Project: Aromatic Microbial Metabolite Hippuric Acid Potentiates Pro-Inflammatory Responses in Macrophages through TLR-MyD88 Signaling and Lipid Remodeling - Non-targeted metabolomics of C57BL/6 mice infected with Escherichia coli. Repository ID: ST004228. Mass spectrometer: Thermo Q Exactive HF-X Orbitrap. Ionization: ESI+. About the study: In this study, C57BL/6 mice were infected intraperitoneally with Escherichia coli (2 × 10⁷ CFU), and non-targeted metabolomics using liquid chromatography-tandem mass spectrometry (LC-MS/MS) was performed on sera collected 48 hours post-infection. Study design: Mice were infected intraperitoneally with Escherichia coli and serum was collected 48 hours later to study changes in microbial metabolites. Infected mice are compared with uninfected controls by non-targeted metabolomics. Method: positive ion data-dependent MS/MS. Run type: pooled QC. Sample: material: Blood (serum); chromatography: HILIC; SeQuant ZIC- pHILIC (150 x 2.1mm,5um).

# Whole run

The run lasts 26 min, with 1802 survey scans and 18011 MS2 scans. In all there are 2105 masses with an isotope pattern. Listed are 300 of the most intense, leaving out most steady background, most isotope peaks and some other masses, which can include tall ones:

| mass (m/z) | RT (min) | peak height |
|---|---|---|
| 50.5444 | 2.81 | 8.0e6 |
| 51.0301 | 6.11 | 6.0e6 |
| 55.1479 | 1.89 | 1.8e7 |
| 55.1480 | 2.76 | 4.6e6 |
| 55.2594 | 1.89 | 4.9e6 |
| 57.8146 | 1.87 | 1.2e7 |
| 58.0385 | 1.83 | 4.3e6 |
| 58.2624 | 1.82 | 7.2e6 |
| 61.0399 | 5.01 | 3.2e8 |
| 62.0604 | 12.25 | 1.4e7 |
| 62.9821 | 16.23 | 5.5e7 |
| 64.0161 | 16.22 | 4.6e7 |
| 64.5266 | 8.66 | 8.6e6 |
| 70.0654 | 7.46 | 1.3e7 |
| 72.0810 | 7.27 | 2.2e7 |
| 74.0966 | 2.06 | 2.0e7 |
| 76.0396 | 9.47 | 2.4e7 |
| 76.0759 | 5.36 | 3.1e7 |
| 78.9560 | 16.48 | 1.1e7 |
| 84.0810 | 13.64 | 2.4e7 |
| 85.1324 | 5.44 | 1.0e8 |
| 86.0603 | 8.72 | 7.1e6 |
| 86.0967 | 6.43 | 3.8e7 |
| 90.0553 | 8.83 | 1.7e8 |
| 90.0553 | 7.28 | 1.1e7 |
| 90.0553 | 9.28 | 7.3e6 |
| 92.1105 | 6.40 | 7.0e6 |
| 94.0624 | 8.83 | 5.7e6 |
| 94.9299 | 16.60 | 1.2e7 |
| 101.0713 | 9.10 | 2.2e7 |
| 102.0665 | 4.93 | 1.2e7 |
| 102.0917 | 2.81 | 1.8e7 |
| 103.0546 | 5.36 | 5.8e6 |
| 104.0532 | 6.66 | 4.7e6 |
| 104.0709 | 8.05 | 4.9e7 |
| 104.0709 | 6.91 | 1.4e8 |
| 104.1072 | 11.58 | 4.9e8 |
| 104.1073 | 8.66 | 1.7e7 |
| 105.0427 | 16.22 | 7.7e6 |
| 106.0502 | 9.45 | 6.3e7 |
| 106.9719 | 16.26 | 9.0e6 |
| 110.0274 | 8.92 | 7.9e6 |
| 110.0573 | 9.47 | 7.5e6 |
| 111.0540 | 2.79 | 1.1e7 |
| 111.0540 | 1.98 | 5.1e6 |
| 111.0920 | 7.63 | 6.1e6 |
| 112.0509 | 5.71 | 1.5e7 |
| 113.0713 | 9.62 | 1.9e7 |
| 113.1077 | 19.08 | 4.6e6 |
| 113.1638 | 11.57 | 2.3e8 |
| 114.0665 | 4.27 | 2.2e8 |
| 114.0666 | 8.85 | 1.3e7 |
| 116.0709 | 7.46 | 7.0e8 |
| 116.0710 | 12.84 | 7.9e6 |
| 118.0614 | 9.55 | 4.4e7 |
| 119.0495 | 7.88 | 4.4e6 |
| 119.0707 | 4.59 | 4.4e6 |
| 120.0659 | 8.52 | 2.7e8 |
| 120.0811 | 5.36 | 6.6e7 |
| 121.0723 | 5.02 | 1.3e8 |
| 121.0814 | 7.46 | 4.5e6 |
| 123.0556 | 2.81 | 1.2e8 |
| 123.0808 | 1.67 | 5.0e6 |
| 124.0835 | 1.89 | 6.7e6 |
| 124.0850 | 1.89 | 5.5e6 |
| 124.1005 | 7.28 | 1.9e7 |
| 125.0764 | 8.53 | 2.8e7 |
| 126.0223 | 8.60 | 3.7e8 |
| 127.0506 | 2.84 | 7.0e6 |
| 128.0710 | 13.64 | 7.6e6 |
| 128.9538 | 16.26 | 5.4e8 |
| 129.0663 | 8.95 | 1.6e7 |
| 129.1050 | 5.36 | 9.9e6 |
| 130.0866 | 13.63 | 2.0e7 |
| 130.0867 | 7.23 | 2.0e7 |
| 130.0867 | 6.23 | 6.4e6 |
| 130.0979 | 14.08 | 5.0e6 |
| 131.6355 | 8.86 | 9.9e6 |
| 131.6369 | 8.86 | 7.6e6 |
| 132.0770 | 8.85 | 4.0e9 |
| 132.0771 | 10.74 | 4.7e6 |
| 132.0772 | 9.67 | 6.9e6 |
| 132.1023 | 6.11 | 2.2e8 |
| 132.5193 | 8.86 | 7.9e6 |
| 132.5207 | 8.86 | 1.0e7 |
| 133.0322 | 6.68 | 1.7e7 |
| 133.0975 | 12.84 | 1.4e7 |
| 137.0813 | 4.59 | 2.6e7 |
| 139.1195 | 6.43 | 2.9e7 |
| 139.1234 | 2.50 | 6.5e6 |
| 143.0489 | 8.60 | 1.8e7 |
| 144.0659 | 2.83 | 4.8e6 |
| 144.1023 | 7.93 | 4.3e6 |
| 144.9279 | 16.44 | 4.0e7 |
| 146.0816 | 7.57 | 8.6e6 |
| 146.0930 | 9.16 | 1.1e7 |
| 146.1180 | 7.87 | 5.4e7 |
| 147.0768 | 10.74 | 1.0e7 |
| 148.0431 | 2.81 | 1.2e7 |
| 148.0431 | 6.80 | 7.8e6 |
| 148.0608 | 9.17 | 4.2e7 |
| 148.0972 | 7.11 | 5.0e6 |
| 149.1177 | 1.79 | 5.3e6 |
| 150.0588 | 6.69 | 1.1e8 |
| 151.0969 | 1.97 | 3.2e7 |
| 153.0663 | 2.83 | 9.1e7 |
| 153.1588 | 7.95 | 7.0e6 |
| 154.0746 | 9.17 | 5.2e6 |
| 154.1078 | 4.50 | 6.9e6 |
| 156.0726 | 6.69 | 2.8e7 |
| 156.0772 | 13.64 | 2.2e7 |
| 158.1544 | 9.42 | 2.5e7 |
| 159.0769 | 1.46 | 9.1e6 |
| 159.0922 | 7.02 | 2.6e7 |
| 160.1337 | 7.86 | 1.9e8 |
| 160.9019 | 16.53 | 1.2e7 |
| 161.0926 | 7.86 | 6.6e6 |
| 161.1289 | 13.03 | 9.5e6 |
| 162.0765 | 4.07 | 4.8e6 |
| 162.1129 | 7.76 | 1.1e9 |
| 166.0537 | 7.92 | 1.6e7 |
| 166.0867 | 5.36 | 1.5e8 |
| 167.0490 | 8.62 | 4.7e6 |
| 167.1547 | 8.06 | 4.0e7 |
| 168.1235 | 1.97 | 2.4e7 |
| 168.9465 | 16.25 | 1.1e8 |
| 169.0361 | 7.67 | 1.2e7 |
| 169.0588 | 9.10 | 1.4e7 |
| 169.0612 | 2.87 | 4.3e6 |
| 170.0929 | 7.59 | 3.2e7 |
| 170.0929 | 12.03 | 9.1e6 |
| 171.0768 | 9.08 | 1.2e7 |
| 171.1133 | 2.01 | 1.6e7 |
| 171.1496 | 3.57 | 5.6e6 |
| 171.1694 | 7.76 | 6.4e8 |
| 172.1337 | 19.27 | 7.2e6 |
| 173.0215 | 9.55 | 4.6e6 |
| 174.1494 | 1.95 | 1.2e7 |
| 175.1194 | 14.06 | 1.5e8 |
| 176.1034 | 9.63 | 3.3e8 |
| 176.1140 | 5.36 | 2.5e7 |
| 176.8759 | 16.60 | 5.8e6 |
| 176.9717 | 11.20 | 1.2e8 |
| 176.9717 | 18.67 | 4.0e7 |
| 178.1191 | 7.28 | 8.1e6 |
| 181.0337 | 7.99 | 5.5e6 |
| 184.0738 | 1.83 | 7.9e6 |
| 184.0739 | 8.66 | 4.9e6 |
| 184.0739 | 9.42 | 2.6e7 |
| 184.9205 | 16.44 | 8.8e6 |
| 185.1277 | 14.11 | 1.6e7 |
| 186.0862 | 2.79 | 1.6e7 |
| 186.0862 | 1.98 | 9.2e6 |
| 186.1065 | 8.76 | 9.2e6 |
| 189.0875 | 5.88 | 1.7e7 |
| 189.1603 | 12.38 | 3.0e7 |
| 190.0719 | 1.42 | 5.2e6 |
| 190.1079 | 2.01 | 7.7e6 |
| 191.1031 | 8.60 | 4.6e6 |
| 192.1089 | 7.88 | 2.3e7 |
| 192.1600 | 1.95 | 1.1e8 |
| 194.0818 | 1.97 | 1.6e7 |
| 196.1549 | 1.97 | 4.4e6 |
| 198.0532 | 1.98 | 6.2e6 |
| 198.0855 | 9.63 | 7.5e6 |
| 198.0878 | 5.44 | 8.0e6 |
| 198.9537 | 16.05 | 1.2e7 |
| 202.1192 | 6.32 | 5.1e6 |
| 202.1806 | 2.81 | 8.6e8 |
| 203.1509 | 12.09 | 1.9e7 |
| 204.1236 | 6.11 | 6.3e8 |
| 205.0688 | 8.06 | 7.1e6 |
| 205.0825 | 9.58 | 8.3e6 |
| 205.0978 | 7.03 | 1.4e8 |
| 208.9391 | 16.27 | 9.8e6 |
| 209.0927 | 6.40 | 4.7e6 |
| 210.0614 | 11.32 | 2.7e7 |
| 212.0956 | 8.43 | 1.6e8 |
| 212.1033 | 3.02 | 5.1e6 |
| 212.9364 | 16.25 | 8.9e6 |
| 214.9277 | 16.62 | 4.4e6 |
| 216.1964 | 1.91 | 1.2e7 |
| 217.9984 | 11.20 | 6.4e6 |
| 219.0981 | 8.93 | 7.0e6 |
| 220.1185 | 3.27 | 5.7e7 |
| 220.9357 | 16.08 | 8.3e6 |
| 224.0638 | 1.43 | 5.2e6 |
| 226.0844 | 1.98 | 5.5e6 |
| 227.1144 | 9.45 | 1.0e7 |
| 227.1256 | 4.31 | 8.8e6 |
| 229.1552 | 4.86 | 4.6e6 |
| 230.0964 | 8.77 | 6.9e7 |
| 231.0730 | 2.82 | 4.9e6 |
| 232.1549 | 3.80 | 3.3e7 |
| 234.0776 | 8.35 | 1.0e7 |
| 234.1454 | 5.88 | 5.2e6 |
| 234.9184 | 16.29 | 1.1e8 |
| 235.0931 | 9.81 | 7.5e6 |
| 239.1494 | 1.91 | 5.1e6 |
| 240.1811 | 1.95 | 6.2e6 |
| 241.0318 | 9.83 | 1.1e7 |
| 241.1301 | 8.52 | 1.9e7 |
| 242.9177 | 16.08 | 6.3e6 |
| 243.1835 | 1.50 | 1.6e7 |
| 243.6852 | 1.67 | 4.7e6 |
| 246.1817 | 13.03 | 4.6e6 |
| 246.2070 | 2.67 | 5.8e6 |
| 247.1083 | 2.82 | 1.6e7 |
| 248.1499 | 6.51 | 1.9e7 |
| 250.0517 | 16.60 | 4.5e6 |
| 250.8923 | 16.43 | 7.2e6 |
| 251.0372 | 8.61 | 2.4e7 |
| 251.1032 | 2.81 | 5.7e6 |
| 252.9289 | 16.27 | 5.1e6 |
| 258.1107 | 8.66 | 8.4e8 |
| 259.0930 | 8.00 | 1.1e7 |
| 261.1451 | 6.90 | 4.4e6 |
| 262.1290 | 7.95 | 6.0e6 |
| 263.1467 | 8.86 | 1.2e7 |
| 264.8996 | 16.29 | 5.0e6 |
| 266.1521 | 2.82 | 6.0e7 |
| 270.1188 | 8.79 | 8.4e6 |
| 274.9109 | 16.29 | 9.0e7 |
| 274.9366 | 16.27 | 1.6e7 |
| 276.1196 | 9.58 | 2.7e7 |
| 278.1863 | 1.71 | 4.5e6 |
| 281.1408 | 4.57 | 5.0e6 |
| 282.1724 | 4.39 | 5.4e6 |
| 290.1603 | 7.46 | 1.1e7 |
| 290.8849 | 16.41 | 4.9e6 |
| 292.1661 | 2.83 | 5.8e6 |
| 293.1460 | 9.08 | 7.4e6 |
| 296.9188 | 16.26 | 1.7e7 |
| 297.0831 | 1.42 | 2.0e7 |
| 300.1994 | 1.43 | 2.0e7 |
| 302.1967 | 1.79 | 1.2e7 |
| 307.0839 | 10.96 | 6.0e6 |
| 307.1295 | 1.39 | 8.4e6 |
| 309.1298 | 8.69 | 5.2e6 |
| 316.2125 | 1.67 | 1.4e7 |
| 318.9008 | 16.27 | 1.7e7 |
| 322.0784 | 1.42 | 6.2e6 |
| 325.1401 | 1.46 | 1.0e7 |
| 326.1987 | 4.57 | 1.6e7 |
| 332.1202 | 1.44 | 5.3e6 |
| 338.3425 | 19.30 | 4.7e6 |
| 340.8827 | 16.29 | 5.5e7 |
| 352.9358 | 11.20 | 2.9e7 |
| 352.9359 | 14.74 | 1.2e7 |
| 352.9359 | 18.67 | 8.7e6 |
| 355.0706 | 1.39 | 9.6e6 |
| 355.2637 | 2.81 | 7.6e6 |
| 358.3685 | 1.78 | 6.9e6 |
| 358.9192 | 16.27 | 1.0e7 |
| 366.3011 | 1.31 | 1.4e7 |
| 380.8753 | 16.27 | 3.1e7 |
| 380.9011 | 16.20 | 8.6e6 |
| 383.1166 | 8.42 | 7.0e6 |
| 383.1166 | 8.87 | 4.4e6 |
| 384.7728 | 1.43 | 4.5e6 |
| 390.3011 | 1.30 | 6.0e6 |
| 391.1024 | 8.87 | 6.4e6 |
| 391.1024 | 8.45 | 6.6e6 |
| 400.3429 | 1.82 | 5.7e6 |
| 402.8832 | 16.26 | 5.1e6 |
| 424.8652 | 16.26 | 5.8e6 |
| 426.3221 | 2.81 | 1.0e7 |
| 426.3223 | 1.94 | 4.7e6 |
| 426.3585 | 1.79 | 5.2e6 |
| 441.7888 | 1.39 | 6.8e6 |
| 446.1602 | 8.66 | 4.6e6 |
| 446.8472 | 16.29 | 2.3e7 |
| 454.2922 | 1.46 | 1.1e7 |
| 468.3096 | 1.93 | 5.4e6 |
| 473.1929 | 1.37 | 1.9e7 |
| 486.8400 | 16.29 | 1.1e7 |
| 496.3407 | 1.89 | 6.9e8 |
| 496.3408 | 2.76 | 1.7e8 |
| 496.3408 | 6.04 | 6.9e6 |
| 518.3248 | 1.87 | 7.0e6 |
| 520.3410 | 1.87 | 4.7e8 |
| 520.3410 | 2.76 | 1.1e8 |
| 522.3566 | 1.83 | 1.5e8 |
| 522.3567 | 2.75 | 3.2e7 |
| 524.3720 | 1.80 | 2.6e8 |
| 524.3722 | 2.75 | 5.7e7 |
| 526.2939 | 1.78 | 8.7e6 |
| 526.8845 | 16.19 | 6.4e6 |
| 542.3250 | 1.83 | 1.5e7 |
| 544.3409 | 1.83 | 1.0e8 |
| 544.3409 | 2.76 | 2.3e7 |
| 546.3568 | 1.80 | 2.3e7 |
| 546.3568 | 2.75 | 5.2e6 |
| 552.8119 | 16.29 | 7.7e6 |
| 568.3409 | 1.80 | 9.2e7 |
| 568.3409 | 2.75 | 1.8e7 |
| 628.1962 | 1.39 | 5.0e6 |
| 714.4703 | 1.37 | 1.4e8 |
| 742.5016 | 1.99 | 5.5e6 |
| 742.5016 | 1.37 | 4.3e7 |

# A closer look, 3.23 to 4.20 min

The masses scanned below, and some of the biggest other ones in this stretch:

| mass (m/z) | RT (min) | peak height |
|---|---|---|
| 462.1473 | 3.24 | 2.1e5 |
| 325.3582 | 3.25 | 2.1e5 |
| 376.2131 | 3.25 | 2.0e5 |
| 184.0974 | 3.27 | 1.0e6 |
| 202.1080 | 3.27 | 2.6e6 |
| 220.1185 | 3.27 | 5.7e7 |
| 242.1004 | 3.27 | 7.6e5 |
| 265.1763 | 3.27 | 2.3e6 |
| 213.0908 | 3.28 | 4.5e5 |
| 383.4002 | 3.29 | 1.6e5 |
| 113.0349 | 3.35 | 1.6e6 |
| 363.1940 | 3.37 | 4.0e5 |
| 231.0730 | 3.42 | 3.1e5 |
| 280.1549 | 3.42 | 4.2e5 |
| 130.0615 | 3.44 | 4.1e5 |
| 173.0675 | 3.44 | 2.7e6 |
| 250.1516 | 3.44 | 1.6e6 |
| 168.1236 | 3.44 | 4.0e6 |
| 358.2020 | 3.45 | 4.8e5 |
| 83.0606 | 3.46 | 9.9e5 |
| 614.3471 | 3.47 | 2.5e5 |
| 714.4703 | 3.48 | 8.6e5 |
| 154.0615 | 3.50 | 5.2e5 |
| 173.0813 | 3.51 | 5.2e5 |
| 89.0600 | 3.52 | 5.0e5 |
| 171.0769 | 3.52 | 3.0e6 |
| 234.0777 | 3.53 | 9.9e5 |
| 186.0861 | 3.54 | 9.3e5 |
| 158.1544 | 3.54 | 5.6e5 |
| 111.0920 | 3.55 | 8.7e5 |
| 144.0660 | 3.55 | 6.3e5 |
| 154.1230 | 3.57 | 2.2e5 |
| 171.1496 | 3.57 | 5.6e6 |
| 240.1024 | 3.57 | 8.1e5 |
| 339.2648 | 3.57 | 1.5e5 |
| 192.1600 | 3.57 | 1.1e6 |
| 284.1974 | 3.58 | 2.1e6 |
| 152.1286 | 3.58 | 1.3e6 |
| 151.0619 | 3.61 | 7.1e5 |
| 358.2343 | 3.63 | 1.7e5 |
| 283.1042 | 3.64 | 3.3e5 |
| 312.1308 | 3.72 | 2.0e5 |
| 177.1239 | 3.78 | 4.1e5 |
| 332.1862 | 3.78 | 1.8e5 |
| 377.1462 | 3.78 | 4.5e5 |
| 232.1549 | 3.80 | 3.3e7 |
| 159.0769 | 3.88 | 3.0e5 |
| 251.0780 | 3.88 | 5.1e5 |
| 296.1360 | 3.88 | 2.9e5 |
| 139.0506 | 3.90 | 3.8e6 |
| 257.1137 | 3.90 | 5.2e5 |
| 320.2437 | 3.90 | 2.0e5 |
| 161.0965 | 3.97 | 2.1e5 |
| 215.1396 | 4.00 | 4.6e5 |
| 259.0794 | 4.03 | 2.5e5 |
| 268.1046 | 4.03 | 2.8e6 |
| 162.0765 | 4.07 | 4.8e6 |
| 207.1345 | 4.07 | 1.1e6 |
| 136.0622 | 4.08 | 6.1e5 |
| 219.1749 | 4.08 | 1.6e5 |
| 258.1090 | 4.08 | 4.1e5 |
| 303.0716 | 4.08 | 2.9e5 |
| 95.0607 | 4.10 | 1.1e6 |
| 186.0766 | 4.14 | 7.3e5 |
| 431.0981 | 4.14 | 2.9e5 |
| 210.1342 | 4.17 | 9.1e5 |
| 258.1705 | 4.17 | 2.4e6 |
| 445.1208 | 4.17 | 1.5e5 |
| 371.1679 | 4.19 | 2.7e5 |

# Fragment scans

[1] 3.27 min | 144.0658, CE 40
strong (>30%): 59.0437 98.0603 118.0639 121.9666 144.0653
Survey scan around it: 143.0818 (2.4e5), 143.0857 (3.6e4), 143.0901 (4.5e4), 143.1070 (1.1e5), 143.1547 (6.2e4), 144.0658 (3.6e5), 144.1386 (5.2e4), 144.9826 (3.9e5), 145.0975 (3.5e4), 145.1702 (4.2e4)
Ion C6H10NO3+, likely [M+H]+ of C6H9NO3; structure open.

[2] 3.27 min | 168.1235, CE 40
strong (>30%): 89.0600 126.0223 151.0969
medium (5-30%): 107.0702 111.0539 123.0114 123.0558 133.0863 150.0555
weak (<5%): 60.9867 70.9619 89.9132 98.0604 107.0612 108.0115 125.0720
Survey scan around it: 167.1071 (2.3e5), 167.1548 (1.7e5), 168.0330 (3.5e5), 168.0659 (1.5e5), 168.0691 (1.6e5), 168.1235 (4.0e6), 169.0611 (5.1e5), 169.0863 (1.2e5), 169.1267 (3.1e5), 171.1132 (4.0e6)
Ion C6H18NO4+, likely [M+NH4]+ of C6H14O4; structure open.
Structure candidates for C6H14O4 [M+NH4]+, most likely first: Triethylene glycol, OCCOCCOCCO 57%; other 43%
Peak assignments: m/z 89.0600 C4H9O2+; m/z 107.0702 C4H11O3+ (loss of C2H7NO); m/z 133.0863 C6H13O3+ (loss of H2O + NH3); m/z 151.0969 C6H15O4+ (loss of NH3)

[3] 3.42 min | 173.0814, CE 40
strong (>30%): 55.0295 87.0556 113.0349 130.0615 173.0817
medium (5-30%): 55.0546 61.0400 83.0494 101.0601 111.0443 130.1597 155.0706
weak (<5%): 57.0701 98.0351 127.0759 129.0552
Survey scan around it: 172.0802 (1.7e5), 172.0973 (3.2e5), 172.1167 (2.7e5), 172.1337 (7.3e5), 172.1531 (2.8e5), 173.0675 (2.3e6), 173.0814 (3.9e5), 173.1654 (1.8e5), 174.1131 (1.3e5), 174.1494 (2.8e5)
Composition C8H13O4+; not identified further. Possibly formed in the source. Some main peaks are unassigned, so the spectrum may be mixed. The spectrum may be mixed.

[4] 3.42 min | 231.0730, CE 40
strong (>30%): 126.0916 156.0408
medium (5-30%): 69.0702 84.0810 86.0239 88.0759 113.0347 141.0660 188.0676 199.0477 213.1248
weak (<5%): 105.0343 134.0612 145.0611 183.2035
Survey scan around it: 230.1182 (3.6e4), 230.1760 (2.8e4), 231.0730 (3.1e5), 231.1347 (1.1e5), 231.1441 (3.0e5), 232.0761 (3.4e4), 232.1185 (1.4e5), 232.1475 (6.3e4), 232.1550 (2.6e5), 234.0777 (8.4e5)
Ion C7H11N4O5+, likely [M+H]+ of C7H10N4O5; structure open.
Peak assignments: m/z 69.0702 C5H9+ (loss of C2H2N4O5); m/z 84.0810 C5H10N+ (loss of C2HN3O5); m/z 86.0239 C3H4NO2+ (loss of C4H7N3O3); m/z 88.0759 C4H10NO+ (loss of C3HN3O4); m/z 113.0347 C4H5N2O2+ (loss of C3H6N2O3); m/z 141.0660 C6H9N2O2+ (loss of CH2N2O3); m/z 145.0611 C5H9N2O3+ (loss of C2H2N2O2); m/z 156.0408 C5H6N3O3+ (loss of C2H5NO2); m/z 188.0676 C6H10N3O4+ (loss of HNCO); m/z 199.0477 C6H7N4O4+ (loss of CH4O)

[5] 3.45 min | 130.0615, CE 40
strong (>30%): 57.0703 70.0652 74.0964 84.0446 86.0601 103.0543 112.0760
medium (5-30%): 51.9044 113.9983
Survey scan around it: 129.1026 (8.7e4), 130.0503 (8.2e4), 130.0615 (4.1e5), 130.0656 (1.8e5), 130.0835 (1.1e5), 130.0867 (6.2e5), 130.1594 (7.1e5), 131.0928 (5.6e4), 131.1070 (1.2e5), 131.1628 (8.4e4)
Small ions: 86.0601 C4H8NO+, 84.0446 C4H6NO+, 57.0703 C4H9+. Possible markers: 84.0446 (glutamate or glutamine fragment). The spectrum may be mixed.

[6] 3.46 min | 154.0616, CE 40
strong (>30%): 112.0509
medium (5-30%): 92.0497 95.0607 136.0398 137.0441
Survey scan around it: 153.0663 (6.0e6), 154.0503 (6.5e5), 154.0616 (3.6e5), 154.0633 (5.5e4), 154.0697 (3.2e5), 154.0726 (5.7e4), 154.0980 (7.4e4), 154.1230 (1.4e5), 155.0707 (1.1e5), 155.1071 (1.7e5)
Ion C6H8N3O2+, likely [M+H]+ of C6H7N3O2; structure open.
Structure candidates for C6H7N3O2 [M+H]+, most likely first: N-(2-oxo-1H-pyrimidin-6-yl)acetamide, CC(=O)Nc1ccnc(=O)[nH]1 48%; other 52%
Peak assignments: m/z 95.0607 C5H7N2+ (loss of CHNO2); m/z 112.0509 C4H6N3O+ (loss of C2H2O)

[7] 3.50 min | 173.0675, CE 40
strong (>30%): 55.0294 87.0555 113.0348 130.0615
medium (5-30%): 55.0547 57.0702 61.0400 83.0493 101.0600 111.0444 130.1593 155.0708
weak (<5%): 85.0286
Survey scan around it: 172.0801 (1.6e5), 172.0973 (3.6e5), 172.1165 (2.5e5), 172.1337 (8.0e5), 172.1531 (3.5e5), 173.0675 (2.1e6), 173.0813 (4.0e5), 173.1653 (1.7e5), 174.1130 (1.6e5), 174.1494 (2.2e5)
The ion is best explained as C5H9N4O3+.
Peak assignments: m/z 55.0294 C2H3N2+ (loss of C3H6N2O3); m/z 87.0555 C3H7N2O+ (loss of C2H2N2O2); m/z 113.0348 C4H5N2O2+ (loss of CH4N2O); m/z 130.0615 C4H8N3O2+ (loss of HNCO)

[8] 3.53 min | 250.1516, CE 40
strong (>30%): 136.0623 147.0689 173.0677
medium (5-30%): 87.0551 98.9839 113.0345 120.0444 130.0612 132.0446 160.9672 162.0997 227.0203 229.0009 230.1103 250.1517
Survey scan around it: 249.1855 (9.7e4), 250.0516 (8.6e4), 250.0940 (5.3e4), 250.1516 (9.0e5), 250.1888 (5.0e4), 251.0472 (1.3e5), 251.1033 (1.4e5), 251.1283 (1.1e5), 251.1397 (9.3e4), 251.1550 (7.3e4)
Small ions: 113.0345 C4H5N2O2+, 87.0551 C3H7N2O+.

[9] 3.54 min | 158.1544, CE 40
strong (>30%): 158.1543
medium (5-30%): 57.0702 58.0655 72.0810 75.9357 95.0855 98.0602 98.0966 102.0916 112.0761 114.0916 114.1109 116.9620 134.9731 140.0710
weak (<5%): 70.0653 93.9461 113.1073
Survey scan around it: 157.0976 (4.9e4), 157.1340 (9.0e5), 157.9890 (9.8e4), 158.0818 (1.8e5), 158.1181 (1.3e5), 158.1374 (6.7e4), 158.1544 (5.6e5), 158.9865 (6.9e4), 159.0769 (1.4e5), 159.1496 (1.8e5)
Ion C9H20NO+, likely [M+H]+ of C9H19NO; structure open. The spectrum may be mixed.
Peak assignments: m/z 57.0702 C4H9+ (loss of C5H11NO); m/z 58.0655 C3H8N+ (loss of C6H12O); m/z 70.0653 C4H8N+ (loss of C5H12O); m/z 72.0810 C4H10N+ (loss of C5H10O); m/z 95.0855 C7H11+; m/z 98.0966 C6H12N+ (loss of C3H8O); m/z 102.0916 C5H12NO+ (loss of C4H8); m/z 114.0916 C6H12NO+ (loss of C3H8); m/z 158.1543 precursor

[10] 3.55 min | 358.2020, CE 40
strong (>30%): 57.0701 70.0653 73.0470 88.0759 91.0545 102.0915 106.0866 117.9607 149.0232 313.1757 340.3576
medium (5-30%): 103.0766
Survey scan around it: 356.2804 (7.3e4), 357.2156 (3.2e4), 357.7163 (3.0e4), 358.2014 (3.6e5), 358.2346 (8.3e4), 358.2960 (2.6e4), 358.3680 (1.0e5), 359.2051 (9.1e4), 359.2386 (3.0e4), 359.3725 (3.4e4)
Tentative composition C21H28NO4+.
Structure candidates for C21H24O4 [M+NH4]+, most likely first: Bisphenol A diglycidyl ether, CC(C)(c1ccc(OCC2CO2)cc1)c1ccc(OCC2CO2)cc1 23%; other 77%
Peak assignments: m/z 57.0701 C4H9+; m/z 70.0653 C4H8N+; m/z 88.0759 C4H10NO+; m/z 91.0545 C7H7+; m/z 102.0915 C5H12NO+; m/z 103.0766 C5H11O2+; m/z 106.0866 C4H12NO2+; m/z 149.0232 C8H5O3+

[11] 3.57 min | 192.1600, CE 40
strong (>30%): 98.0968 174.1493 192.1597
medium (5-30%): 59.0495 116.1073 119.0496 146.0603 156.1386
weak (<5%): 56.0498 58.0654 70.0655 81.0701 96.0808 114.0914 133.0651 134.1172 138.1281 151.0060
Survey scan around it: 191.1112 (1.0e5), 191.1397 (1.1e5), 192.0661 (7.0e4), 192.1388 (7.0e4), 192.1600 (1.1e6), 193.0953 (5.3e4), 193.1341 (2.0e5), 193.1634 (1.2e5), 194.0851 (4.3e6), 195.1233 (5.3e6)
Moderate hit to Triisopropanolamine, CC(O)CN(CC(C)O)CC(C)O; C9H21NO3 as [M+H]+. The formula is firmer than the structure.
Peak assignments: m/z 59.0495 C3H7O+ (loss of C6H15NO2); m/z 81.0701 C6H9+; m/z 96.0808 C6H10N+; m/z 98.0968 C6H12N+; m/z 114.0914 C6H12NO+; m/z 116.1073 C6H14NO+ (loss of C3H8O2); m/z 138.1281 C9H16N+ (loss of 3 H2O); m/z 156.1386 C9H18NO+ (loss of 2 H2O); m/z 174.1493 C9H20NO2+ (loss of H2O); m/z 192.1597 precursor

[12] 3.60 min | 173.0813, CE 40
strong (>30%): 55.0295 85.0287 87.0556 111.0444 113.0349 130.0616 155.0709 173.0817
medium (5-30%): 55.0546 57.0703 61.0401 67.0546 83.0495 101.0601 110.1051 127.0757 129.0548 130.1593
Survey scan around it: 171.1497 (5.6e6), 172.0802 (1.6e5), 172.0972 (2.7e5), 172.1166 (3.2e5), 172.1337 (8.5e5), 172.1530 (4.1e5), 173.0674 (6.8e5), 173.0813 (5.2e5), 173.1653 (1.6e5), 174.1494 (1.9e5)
Composition C8H13O4+; not identified further. Possibly formed in the source. The spectrum may be mixed.

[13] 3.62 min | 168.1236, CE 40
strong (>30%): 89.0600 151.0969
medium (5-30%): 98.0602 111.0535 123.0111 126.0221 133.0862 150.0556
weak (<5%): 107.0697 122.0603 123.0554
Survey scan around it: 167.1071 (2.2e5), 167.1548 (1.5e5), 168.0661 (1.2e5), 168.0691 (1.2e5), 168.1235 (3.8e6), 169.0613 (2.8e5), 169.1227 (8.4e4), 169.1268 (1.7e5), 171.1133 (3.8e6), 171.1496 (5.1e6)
[M+NH4]+ of C6H14O4; a weak lead is Triethylene glycol, OCCOCCOCCO or something close to it. Class: Organooxygen compounds.
Structure candidates for C6H14O4 [M+NH4]+, most likely first: Triethylene glycol, OCCOCCOCCO 49%; other 51%
Peak assignments: m/z 89.0600 C4H9O2+; m/z 133.0862 C6H13O3+ (loss of H2O + NH3); m/z 151.0969 C6H15O4+ (loss of NH3)

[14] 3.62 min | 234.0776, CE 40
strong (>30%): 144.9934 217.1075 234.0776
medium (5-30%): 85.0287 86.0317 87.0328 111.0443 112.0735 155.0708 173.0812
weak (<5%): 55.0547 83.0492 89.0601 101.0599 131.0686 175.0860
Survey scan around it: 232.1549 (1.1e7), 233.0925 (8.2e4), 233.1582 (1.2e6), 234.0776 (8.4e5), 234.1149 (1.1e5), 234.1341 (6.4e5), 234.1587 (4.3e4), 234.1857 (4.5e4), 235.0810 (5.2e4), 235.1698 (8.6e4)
Tentatively C[N+](C)(CCO)CCCS(=O)(=O)[O-] (C7H17NO4S, [M+Na]+). Class: Organic sulfonic acids and derivatives. The spectrum may be mixed.
Structure candidates for C7H17NO4S [M+Na]+, most likely first: C[N+](C)(CCO)CCCS(=O)(=O)[O-] 53%; other 47%
Peak assignments: m/z 55.0547 C4H7+; m/z 83.0492 C5H7O+; m/z 85.0287 C4H5O2+; m/z 101.0599 C5H9O2+; m/z 111.0443 C6H7O2+; m/z 112.0735 C4H11NNaO+ (loss of C3H6O3S); m/z 144.9934 C3H6NaO3S+ (loss of C4H11NO); m/z 234.0776 precursor

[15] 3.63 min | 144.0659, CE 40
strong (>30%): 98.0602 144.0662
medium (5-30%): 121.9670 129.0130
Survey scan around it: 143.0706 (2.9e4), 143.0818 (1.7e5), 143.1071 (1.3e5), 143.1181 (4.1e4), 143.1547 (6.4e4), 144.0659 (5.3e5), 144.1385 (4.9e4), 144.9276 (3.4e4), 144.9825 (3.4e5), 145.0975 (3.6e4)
Composition C6H10NO3+; not identified further.
Peak assignments: m/z 98.0602 C5H8NO+ (loss of CH2O2); m/z 144.0662 precursor

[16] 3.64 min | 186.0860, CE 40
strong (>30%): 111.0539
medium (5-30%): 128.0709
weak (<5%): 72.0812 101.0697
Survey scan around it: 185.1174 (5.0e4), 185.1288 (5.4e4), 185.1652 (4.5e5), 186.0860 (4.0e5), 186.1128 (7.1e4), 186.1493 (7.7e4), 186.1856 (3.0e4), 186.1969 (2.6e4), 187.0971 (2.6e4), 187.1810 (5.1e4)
Neutral losses: C2H5NO2 to 111.0539. Small ions: 128.0709 C6H10NO2+.

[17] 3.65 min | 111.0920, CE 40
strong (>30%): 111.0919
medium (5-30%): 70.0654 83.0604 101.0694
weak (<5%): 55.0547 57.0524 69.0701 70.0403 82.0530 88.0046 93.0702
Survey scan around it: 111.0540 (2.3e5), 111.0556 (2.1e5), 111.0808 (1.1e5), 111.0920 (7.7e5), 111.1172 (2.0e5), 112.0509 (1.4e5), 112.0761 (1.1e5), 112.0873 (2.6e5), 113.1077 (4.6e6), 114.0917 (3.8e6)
Composition C6H11N2+; not identified further.
Peak assignments: m/z 55.0547 C4H7+ (loss of C2H4N2); m/z 69.0701 C5H9+ (loss of CH2N2); m/z 70.0654 C4H8N+ (loss of C2H3N); m/z 83.0604 C4H7N2+ (loss of C2H4); m/z 111.0919 precursor

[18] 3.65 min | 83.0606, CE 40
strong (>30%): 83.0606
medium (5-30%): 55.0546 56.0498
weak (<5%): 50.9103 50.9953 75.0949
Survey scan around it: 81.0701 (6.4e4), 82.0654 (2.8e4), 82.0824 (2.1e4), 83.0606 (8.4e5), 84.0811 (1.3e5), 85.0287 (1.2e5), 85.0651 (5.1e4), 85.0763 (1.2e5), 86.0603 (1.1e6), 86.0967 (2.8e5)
Ion C4H7N2+, likely [M+H]+ of C4H6N2; structure open.

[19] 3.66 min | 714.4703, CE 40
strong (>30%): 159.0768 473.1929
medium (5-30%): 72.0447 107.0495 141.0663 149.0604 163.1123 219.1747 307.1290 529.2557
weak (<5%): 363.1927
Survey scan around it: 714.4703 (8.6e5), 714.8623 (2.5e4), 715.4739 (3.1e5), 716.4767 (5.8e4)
Likely Antioxidant 697, CC(C)(C)c1cc(CCC(=O)OCCNC(=O)C(=O)NCCOC(=O)CCc2cc(C(C)(C)C)c(O)c(C(C)(C)C)c2)cc(C(C)(C)C)c1O (C40H60N2O8, [M+NH4]+).
Structure candidates for C40H60N2O8 [M+NH4]+, most likely first: Antioxidant 697, CC(C)(C)c1cc(CCC(=O)OCCNC(=O)C(=O)NCCOC(=O)CCc2cc(C(C)(C)C)c(O)c(C(C)(C)C)c2)cc(C(C)(C)C)c1O 87%; other 13%
Peak assignments: m/z 72.0447 C3H6NO+; m/z 107.0495 C7H7O+ hydroxybenzyl; m/z 141.0663 C6H9N2O2+; m/z 149.0604 C9H9O2+; m/z 159.0768 C6H11N2O3+; m/z 163.1123 C11H15O+; m/z 219.1747 C15H23O+ (*Cc1cc(C(C)(C)C)c(O)c(C(C)(C)C)c1); m/z 307.1290 C15H19N2O5+; m/z 363.1927 C19H27N2O5+; m/z 473.1929 C24H29N2O8+; m/z 529.2557 C28H37N2O8+ (loss of C12H27N)

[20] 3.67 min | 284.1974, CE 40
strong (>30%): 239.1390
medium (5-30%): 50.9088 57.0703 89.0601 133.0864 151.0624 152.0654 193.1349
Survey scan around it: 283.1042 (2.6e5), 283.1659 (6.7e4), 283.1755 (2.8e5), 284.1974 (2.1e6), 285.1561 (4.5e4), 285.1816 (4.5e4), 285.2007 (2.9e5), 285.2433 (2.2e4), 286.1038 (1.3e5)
Tentative composition C14H26N3O3+.
Peak assignments: m/z 57.0703 C4H9+; m/z 151.0624 C8H9NO2+•; m/z 193.1349 C11H17N2O+ (loss of C3H9NO2); m/z 239.1390 C12H19N2O3+ (loss of C2H7N)

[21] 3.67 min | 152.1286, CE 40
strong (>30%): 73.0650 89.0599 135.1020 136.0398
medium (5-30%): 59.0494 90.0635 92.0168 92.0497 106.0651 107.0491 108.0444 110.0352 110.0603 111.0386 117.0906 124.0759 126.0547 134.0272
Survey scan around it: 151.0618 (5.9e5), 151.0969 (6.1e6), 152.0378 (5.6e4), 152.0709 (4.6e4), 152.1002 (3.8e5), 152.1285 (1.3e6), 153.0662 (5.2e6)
Likely 2-(2-Ethoxyethoxy)ethanol, CCOCCOCCO (C6H14O3, [M+NH4]+).
Structure candidates for C6H14O3 [M+NH4]+, most likely first: 2-(2-Ethoxyethoxy)ethanol, CCOCCOCCO 74%; other 26%
Peak assignments: m/z 59.0494 C3H7O+; m/z 73.0650 C4H9O+ (*CCOCC); m/z 89.0599 C4H9O2+; m/z 117.0906 C6H13O2+ (loss of H2O + NH3); m/z 135.1020 C6H15O3+ (loss of NH3)

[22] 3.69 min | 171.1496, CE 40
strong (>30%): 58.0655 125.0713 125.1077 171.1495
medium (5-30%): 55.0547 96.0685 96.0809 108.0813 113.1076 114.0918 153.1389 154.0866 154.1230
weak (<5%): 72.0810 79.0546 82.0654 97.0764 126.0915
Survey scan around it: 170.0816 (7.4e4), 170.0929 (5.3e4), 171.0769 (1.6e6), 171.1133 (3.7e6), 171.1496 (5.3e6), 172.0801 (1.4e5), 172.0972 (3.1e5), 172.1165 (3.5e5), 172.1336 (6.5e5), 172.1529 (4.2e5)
Ion C9H19N2O+, likely [M+H]+ of C9H18N2O; structure open. The spectrum may be mixed.
Peak assignments: m/z 55.0547 C4H7+ (loss of C5H12N2O); m/z 58.0655 C3H8N+ (loss of C6H11NO); m/z 82.0654 C5H8N+ (loss of C4H11NO); m/z 96.0809 C6H10N+ (loss of C3H9NO); m/z 97.0764 C5H9N2+ (loss of C4H10O); m/z 108.0813 C7H10N+; m/z 113.1076 C6H13N2+ (loss of C3H6O); m/z 114.0918 C6H12NO+ (loss of C3H7N); m/z 125.1077 C7H13N2+ (loss of C2H6O); m/z 126.0915 C7H12NO+ (loss of C2H7N); m/z 153.1389 C9H17N2+ (loss of H2O); m/z 154.1230 C9H16NO+ (loss of NH3); m/z 171.1495 precursor

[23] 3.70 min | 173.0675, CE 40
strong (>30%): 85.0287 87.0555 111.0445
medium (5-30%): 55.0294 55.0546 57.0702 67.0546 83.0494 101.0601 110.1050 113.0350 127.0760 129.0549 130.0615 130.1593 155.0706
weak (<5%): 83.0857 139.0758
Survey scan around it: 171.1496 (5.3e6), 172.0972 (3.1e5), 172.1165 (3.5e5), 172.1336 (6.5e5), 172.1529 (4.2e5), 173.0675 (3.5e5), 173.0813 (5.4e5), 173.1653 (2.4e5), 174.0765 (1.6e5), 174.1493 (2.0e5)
Small ions: 129.0549 C6H9O3+, 127.0760 C7H11O2+, 113.0350 C4H5N2O2+, 111.0445 C6H7O2+, 101.0601 C5H9O2+, 87.0555 C3H7N2O+, 83.0494 C5H7O+, 67.0546 C5H7+, 57.0702 C4H9+, 55.0546 C4H7+, 55.0294 C2H3N2+. The spectrum may be mixed.

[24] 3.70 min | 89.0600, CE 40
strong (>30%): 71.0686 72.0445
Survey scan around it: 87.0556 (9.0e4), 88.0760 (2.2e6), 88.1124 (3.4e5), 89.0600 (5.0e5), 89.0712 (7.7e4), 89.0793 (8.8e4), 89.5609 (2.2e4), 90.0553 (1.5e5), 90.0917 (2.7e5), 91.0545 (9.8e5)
Tentative composition C4H9O2+.

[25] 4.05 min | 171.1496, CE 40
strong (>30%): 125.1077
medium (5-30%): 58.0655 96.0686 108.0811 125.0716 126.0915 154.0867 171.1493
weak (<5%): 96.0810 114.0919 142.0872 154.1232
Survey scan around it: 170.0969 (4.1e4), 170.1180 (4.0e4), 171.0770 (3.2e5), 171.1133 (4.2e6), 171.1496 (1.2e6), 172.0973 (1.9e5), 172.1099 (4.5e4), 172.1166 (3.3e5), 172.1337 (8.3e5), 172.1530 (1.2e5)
Ion C9H19N2O+, likely [M+H]+ of C9H18N2O; structure open. The spectrum may be mixed.
Peak assignments: m/z 58.0655 C3H8N+ (loss of C6H11NO); m/z 108.0811 C7H10N+; m/z 114.0919 C6H12NO+ (loss of C3H7N); m/z 125.1077 C7H13N2+ (loss of C2H6O); m/z 126.0915 C7H12NO+ (loss of C2H7N); m/z 154.1232 C9H16NO+ (loss of NH3); m/z 171.1493 precursor

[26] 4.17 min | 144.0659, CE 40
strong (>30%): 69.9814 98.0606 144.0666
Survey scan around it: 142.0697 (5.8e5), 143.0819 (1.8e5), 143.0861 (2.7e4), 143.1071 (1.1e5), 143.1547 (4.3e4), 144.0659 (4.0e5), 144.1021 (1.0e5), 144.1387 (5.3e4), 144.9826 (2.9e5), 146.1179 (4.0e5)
Composition C6H10NO3+; not identified further. This scan alone may not settle the call.
Peak assignments: m/z 98.0606 C5H8NO+ (loss of CH2O2); m/z 144.0666 precursor

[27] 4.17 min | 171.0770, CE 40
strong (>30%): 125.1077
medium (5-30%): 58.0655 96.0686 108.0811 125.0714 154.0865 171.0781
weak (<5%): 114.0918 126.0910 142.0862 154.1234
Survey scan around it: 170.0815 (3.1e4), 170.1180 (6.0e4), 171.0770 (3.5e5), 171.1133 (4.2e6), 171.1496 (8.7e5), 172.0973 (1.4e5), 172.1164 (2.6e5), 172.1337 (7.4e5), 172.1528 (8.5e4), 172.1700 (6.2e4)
Tentative composition C7H11N2O3+. The spectrum may be mixed.

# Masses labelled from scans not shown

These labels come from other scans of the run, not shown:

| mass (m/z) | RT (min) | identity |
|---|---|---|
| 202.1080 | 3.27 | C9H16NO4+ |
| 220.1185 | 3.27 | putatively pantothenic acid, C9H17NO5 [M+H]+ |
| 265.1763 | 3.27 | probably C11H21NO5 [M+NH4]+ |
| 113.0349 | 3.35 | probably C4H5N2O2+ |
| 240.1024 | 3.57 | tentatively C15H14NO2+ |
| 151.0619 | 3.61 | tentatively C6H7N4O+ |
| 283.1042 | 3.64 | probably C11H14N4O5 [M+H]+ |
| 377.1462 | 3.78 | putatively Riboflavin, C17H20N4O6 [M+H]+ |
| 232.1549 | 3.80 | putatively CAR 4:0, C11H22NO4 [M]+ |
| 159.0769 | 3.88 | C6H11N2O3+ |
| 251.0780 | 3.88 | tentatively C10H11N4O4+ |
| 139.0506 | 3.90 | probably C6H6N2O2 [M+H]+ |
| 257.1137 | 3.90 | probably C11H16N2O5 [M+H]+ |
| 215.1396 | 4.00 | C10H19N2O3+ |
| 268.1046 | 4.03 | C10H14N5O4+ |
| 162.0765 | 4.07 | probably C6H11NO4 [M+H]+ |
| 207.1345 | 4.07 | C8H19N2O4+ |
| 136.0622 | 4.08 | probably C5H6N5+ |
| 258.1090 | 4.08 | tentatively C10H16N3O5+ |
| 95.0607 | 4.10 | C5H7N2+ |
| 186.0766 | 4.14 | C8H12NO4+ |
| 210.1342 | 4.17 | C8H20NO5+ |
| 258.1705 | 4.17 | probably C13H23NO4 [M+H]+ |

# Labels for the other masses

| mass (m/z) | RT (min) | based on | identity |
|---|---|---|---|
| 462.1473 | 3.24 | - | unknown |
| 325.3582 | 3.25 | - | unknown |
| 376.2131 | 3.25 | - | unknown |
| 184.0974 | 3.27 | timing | probably [M+H-2H2O]+ of the molecule that gives 220.1185 (putatively pantothenic acid) |
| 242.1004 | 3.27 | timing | probably [M+Na]+ of the molecule that gives 220.1185 (putatively pantothenic acid) |
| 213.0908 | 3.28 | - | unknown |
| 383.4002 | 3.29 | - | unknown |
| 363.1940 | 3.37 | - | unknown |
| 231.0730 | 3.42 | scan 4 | probably C7H10N4O5 [M+H]+ |
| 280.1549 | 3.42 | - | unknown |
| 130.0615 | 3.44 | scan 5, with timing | probably an in-source fragment of the molecule that gives 173.0675 (C5H9N4O3+) |
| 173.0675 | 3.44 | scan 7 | C5H9N4O3+ |
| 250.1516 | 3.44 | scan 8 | unknown |
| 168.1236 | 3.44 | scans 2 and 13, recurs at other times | tentatively Triethylene glycol or an isomer, C6H14O4 [M+NH4]+, usually a lab contaminant (perhaps background, or a peak's tail) |
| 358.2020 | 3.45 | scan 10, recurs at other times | tentatively C21H28NO4+ (perhaps background, or a peak's tail) |
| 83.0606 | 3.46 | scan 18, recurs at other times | probably C4H6N2 [M+H]+ (perhaps background, or a peak's tail) |
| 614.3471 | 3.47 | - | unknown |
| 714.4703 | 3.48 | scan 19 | likely Antioxidant 697, C40H60N2O8 [M+NH4]+, usually a lab contaminant |
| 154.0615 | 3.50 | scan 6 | probably C6H7N3O2 [M+H]+ |
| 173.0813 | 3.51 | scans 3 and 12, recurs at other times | probably C8H13O4+ (the spectrum may be mixed) (perhaps background, or a peak's tail) |
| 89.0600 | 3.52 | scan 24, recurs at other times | tentatively C4H9O2+ (perhaps background, or a peak's tail) |
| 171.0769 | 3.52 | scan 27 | tentatively C7H11N2O3+ (the spectrum may be mixed) |
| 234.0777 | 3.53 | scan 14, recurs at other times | tentatively C[N+](C)(CCO)CCCS(=O)(=O)[O-], C7H17NO4S [M+Na]+ (the spectrum may be mixed), usually a lab contaminant (perhaps background, or a peak's tail) |
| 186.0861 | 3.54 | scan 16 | unknown |
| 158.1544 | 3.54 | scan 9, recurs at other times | probably C9H19NO [M+H]+ (the spectrum may be mixed) (perhaps background, or a peak's tail) |
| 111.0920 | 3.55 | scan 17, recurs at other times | C6H11N2+ (perhaps background, or a peak's tail) |
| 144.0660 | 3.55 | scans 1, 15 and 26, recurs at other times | probably C6H9NO3 [M+H]+ (perhaps background, or a peak's tail) |
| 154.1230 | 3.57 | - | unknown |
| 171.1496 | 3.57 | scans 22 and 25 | probably C9H18N2O [M+H]+ (the spectrum may be mixed) |
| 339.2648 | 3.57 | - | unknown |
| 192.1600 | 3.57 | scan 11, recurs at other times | tentatively Triisopropanolamine or an isomer, C9H21NO3 [M+H]+, usually a lab contaminant (perhaps background, or a peak's tail) |
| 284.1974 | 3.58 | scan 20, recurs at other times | tentatively C14H26N3O3+ (perhaps background, or a peak's tail) |
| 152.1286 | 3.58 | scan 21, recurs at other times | likely 2-(2-Ethoxyethoxy)ethanol, C6H14O3 [M+NH4]+, usually a lab contaminant (perhaps background, or a peak's tail) |
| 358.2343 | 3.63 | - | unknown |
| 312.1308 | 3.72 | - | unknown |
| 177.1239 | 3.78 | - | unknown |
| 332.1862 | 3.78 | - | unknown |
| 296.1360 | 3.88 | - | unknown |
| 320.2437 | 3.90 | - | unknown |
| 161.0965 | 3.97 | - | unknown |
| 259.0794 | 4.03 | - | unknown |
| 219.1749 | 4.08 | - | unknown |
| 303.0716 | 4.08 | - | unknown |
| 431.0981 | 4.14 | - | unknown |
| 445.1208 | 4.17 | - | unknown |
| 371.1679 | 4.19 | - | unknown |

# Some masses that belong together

- At 3.27 min, 3 masses probably come from one molecule, putatively pantothenic acid (C9H17NO5): 220.1185 [M+H]+, 242.1004 [M+Na]+ and 184.0974 [M+H-2H2O]+.